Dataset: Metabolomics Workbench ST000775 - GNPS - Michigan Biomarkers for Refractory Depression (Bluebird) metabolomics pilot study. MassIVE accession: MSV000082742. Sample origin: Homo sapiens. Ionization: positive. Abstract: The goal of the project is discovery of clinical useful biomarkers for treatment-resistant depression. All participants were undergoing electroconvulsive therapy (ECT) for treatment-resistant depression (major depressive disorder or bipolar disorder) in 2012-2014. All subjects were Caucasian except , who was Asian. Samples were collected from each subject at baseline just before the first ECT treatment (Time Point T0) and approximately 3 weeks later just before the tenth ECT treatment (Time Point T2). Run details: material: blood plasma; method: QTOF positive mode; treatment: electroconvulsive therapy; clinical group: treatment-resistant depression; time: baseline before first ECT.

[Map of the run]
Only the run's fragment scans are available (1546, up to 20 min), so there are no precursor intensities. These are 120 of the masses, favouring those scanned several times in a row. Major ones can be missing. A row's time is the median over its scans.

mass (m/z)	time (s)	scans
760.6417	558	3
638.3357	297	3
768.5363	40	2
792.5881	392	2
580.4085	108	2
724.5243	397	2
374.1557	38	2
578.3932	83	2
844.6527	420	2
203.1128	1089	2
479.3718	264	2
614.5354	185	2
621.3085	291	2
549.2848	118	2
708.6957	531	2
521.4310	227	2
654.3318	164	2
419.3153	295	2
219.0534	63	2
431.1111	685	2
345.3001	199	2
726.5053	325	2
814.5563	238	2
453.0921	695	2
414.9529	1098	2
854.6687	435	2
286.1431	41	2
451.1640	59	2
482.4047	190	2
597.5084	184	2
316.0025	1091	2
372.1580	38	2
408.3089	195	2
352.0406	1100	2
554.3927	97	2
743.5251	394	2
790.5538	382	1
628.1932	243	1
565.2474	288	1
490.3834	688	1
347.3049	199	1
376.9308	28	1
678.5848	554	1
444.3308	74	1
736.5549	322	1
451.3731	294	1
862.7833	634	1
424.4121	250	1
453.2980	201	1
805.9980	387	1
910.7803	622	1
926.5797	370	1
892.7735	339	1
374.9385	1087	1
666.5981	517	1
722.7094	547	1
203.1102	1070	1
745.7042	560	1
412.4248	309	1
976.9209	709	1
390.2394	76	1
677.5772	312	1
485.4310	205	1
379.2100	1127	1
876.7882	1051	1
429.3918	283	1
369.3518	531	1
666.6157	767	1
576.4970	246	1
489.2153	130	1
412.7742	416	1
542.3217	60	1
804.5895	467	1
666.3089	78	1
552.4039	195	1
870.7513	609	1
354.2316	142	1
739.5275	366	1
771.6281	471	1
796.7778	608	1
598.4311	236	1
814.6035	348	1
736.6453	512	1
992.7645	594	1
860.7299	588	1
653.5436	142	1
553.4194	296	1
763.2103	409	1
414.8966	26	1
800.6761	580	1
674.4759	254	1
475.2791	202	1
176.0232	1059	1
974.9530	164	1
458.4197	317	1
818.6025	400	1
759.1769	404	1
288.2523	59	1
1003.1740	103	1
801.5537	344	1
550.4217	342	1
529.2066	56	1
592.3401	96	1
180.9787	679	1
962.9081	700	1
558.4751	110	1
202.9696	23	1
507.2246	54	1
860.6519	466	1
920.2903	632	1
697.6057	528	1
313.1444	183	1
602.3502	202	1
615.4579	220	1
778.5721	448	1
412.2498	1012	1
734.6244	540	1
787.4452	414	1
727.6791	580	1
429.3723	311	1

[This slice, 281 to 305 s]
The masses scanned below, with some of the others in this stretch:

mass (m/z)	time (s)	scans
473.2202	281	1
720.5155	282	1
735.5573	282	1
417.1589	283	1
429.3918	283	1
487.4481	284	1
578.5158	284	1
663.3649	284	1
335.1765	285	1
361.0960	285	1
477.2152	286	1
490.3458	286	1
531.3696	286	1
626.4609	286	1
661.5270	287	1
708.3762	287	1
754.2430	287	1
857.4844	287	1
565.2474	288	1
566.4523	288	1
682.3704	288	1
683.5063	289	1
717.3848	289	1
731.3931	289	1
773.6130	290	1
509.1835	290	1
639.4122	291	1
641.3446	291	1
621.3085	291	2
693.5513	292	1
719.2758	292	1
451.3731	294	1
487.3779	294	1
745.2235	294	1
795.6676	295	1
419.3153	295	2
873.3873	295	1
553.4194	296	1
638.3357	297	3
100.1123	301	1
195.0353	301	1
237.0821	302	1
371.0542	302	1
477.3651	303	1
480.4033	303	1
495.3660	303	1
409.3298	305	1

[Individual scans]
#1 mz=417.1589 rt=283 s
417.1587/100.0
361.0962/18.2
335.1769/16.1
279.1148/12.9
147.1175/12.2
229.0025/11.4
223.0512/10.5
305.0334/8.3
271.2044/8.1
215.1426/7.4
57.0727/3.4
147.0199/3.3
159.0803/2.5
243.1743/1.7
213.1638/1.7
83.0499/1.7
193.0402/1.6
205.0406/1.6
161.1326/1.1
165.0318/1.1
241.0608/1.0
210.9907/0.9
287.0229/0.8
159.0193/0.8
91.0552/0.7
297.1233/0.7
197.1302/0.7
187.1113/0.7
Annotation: C19H31O6P2+; most likely C19H30O6P2 as [M+H]+. No structure assigned.
Possible structures for C19H30O6P2 [M+H]+ (probability):
  CC(C)(C)c1ccc(OP2OCC3(COP(O)OC3)CO2)c(C(C)(C)C)c1 0.49
  none of these 0.51
Fragment ions:
  83.0499 C5H7O+
  91.0552 C7H7+
  147.0199 C5H8O3P+
  147.1175 C11H15+
  159.0803 C11H11O+
  161.1326 C12H17+
  210.9907 C5H9O5P2+
  213.1638 C16H21+
  215.1426 C15H19O+
  229.0025 C5H11O6P2+
  243.1743 C17H23O+
  287.0229 C11H13O5P2+
  305.0334 C11H15O6P2+
  335.1769 C19H28O3P+ (H3O3P lost)
  361.0962 C15H23O6P2+ (C4H8 lost)
  417.1587 C19H31O6P2+ (precursor)

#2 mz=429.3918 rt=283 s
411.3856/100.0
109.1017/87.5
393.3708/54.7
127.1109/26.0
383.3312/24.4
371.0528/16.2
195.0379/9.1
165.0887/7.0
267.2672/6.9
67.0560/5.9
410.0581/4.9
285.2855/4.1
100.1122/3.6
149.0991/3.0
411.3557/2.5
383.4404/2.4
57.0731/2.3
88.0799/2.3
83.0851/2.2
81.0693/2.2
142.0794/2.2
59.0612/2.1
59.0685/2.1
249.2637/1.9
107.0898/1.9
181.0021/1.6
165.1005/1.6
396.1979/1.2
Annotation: C26H53O4+; most likely C26H52O4 as [M+H]+. No structure assigned. Likely class: Fatty Acyls.
Fragment ions:
  109.1017 C8H13+
  127.1109 C8H15O+
  267.2672 C18H35O+
  393.3708 C26H49O2+ (2 H2O lost)
  411.3856 C26H51O3+ (H2O lost)

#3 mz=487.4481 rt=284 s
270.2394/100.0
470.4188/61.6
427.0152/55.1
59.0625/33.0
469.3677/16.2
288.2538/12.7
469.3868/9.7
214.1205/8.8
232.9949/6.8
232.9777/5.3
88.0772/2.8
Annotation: Ion formula probably C28H59N2O4+. This ion alone may not settle the call.

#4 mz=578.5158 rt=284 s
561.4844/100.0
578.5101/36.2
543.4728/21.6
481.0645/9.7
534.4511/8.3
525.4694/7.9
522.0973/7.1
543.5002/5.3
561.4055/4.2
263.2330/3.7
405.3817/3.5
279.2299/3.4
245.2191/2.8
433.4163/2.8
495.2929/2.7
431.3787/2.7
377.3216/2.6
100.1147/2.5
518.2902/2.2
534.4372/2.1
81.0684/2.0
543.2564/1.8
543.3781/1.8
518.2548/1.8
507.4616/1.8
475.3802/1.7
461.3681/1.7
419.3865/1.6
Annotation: Tentative formulas, best first: C36H68NO4+, score 0.12.

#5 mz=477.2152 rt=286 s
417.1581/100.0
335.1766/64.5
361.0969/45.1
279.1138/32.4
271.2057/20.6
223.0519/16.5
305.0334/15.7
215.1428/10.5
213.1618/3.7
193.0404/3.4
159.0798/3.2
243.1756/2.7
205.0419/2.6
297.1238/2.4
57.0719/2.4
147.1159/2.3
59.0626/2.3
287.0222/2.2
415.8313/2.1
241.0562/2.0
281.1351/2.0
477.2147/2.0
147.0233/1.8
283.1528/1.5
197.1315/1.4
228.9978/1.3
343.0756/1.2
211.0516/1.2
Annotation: Tentative formulas, best first: C31H29N2O3+, score 0.14.

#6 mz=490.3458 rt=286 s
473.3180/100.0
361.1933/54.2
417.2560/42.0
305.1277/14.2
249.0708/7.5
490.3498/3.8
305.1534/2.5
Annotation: Ion formula probably C29H49NO3P+. Likely class: Benzene and substituted derivatives.
Fragment ions:
  361.1933 C21H30O3P+
  417.2560 C25H38O3P+ (C4H11N lost)
  473.3180 C29H46O3P+ (NH3 lost)
  490.3498 C29H49NO3P+ (precursor)

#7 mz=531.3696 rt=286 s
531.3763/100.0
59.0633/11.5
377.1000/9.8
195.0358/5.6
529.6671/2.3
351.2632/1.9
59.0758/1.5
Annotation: Ion formula probably C31H52N2O3P+. This ion alone may not settle the call.

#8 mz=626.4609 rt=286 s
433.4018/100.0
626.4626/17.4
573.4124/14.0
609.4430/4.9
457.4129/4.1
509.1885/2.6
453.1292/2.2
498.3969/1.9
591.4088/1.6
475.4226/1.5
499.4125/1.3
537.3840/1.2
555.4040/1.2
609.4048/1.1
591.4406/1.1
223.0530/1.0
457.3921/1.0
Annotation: C35H64NO8+; most likely C35H60O8 as [M+NH4]+. No structure assigned.
Possible structures for C35H60O8 [M+NH4]+ (probability):
  CCCCCCCCCCCCCCCCCCCCCCCc1cc(O)cc(OC2OC(C(=O)O)C(O)C(O)C2O)c1 (in silico) 0.14
  CCCCCCCCCCCCCCCCCCCCCc1cc(OC)c(C)c(OC2OC(C(=O)O)C(O)C(O)C2O)c1 (in silico) 0.03
  none of these 0.83
Fragment ions:
  433.4018 C29H53O2+
  573.4124 C35H57O6+ (2 H2O + NH3 lost)
  626.4626 C35H64NO8+ (precursor)

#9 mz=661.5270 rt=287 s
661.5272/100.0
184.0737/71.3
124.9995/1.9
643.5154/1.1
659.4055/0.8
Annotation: C36H74N2O6P+; most likely C36H73N2O6P as [M+H]+. No structure assigned. Likely class: Sphingolipids.
Fragment ions:
  184.0737 C5H15NO4P+
  661.5272 C36H74N2O6P+ (precursor)

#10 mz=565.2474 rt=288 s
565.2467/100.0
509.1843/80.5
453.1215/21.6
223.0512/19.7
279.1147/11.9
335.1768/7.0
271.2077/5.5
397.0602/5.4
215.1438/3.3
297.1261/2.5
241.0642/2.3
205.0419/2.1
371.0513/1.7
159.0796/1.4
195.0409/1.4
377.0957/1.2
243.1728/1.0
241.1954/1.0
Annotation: Ion formula probably C29H43O7P2+.
Fragment ions:
  215.1438 C15H19O+
  271.2077 C19H27O+
  397.0602 C17H19O7P2+
  453.1215 C21H27O7P2+
  509.1843 C25H35O7P2+ (C4H8 lost)
  565.2467 C29H43O7P2+ (precursor)

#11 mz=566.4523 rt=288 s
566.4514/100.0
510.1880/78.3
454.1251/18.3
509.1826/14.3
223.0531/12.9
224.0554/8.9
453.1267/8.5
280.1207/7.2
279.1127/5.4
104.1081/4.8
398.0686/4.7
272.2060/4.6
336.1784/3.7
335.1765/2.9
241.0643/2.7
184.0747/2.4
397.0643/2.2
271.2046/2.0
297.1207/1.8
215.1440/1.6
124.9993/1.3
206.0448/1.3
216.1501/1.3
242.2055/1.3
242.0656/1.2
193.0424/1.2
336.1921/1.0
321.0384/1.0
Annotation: Ion formula probably C30H65NO6P+.

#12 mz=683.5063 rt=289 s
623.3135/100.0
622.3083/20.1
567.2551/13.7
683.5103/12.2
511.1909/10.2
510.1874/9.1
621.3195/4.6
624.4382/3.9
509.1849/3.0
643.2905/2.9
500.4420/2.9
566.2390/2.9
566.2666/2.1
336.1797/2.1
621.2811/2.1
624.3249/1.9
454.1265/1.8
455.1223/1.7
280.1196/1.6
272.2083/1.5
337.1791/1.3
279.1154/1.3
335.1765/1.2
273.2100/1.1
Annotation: Elutes with scan 9, and together they fit one molecule, C36H73N2O6P, as [M+H]+ there and [M+Na]+ here. The ion is then C36H73N2NaO6P+.

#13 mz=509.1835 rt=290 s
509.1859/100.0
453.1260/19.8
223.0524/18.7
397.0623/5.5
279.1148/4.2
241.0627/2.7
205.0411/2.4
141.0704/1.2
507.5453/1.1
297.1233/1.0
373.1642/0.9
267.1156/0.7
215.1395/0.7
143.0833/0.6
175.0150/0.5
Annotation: Reads as metal adduct ion.

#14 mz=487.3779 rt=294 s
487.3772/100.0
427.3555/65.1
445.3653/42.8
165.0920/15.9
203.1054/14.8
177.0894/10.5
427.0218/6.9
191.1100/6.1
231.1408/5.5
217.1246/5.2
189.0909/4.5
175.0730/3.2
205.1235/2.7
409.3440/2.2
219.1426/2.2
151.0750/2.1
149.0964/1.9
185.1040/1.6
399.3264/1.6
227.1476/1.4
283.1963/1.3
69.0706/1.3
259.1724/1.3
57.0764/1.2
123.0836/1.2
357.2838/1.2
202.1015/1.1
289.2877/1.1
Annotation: Ion formula C31H51O4+; adduct and structure open.
Fragment ions:
  165.0920 C10H13O2+
  189.0909 C12H13O2+
  205.1235 C13H17O2+
  427.3555 C29H47O2+ (C2H4O2 lost)
  445.3653 C29H49O3+ (C2H2O lost)
  487.3772 C31H51O4+ (precursor)

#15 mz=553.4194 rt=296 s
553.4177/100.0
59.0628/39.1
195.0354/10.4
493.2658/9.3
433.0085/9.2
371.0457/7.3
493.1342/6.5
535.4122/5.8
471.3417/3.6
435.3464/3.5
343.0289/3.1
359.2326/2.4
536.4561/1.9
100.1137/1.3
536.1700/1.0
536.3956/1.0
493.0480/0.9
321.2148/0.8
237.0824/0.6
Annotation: Ion formula probably C31H57N2O6+. This ion alone may not settle the call.

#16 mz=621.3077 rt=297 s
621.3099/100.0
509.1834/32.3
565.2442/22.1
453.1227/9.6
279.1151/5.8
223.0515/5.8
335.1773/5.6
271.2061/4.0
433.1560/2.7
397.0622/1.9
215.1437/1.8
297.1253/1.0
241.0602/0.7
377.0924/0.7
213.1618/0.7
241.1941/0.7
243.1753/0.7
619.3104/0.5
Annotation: C33H51O7P2+; most likely C33H50O7P2 as [M+H]+. No structure assigned. Likely class: Benzene and substituted derivatives.
Fragment ions:
  215.1437 C15H19O+
  271.2061 C19H27O+
  279.1151 C15H20O3P+
  397.0622 C17H19O7P2+
  433.1560 C19H31O7P2+
  453.1227 C21H27O7P2+
  509.1834 C25H35O7P2+
  621.3099 C33H51O7P2+ (precursor)

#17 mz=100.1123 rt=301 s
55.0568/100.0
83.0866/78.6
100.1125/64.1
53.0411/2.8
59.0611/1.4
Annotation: Ion formula C6H14N+; adduct and structure open.

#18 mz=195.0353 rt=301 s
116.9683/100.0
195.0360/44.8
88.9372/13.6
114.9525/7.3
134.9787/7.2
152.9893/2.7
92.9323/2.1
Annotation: Reads as inorganic or metal-containing ion.

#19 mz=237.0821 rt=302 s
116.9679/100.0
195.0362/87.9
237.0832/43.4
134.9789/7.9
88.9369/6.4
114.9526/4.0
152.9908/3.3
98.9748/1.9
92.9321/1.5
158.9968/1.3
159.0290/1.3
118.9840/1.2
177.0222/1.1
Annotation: Reads as inorganic or metal-containing ion.

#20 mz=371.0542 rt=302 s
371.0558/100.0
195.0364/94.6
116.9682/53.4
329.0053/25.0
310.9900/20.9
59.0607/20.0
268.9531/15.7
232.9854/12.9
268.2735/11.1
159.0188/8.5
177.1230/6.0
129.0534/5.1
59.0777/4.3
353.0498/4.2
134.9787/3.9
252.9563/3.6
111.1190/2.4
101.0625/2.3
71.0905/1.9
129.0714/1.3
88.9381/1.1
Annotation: Reads as metal adduct ion. This scan alone may not settle the call.

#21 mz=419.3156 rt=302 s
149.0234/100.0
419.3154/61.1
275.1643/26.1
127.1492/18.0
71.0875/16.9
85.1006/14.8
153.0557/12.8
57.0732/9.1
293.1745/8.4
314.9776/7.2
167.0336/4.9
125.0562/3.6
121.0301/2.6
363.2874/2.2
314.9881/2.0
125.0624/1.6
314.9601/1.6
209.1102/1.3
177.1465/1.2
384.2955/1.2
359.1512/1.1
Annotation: Likely Diisononyl phthalate, CC(C)CCCCCCOC(=O)c1ccccc1C(=O)OCCCCCCC(C)C or a close isomer (C26H42O4, [M+H]+). Likely class: Benzene and substituted derivatives.
Fragment ions:
  85.1006 C6H13+
  127.1492 C9H19+
  149.0234 C8H5O3+
  153.0557 C8H9O3+
  167.0336 C8H7O4+
  275.1643 C17H23O3+
  293.1745 C17H25O4+
  419.3154 C26H43O4+ (precursor)

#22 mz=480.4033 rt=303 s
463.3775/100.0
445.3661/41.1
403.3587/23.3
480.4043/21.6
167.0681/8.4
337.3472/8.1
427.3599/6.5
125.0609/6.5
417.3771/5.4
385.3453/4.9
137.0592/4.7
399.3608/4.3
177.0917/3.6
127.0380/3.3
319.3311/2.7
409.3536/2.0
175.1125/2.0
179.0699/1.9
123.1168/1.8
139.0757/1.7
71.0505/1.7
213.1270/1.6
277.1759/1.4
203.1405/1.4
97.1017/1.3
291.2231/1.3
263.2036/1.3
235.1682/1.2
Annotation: Ion formula C29H54NO4+; adduct and structure open.
Fragment ions:
  125.0609 C7H9O2+
  137.0592 C8H9O2+
  337.3472 C23H45O+
  385.3453 C27H45O+
  399.3608 C28H47O+
  403.3587 C27H47O2+ (C2H7NO2 lost)
  427.3599 C29H47O2+ (2 H2O + NH3 lost)
  445.3661 C29H49O3+ (H2O + NH3 lost)
  463.3775 C29H51O4+ (NH3 lost)
  480.4043 C29H54NO4+ (precursor)

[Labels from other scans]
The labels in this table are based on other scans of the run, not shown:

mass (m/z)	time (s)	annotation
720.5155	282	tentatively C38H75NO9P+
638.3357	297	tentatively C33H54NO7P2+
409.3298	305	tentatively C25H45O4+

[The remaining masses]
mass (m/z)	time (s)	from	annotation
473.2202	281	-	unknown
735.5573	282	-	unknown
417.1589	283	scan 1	probably C19H30O6P2 [M+H]+
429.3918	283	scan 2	probably C26H52O4 [M+H]+
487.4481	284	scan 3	tentatively C28H59N2O4+
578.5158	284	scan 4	unknown
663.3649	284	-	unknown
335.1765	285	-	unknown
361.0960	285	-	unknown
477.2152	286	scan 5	unknown
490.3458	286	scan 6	tentatively C29H49NO3P+
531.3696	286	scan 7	tentatively C31H52N2O3P+
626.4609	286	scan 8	probably C35H60O8 [M+NH4]+
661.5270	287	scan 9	probably C36H73N2O6P [M+H]+
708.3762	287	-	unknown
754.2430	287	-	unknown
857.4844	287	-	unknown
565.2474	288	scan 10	tentatively C29H43O7P2+
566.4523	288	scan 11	tentatively C30H65NO6P+
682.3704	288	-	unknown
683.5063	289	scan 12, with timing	probably [M+Na]+ of the molecule that gives 661.5270 (C36H73N2O6P)
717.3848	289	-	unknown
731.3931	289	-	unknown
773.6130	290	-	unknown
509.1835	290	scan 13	probably a metal adduct ion
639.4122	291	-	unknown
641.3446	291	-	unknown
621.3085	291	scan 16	probably C33H50O7P2 [M+H]+
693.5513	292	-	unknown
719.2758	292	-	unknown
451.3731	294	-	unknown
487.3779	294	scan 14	C31H51O4+
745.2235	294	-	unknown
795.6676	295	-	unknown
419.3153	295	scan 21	likely Diisononyl phthalate or an isomer, C26H42O4 [M+H]+, usually a lab contaminant
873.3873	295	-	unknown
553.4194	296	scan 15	tentatively C31H57N2O6+
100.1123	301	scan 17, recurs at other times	probably C6H14N+ (perhaps background, or a peak's tail)
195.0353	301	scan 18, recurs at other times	probably an inorganic or metal-containing ion (perhaps background, or a peak's tail)
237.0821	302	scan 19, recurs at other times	probably an inorganic or metal-containing ion (perhaps background, or a peak's tail)
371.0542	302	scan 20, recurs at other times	probably a metal adduct ion (perhaps background, or a peak's tail)
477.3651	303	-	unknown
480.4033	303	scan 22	C29H54NO4+
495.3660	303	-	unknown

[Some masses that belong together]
- At 287 s, 2 masses probably come from one molecule, C36H73N2O6P: 661.5270 [M+H]+ and 683.5063 [M+Na]+.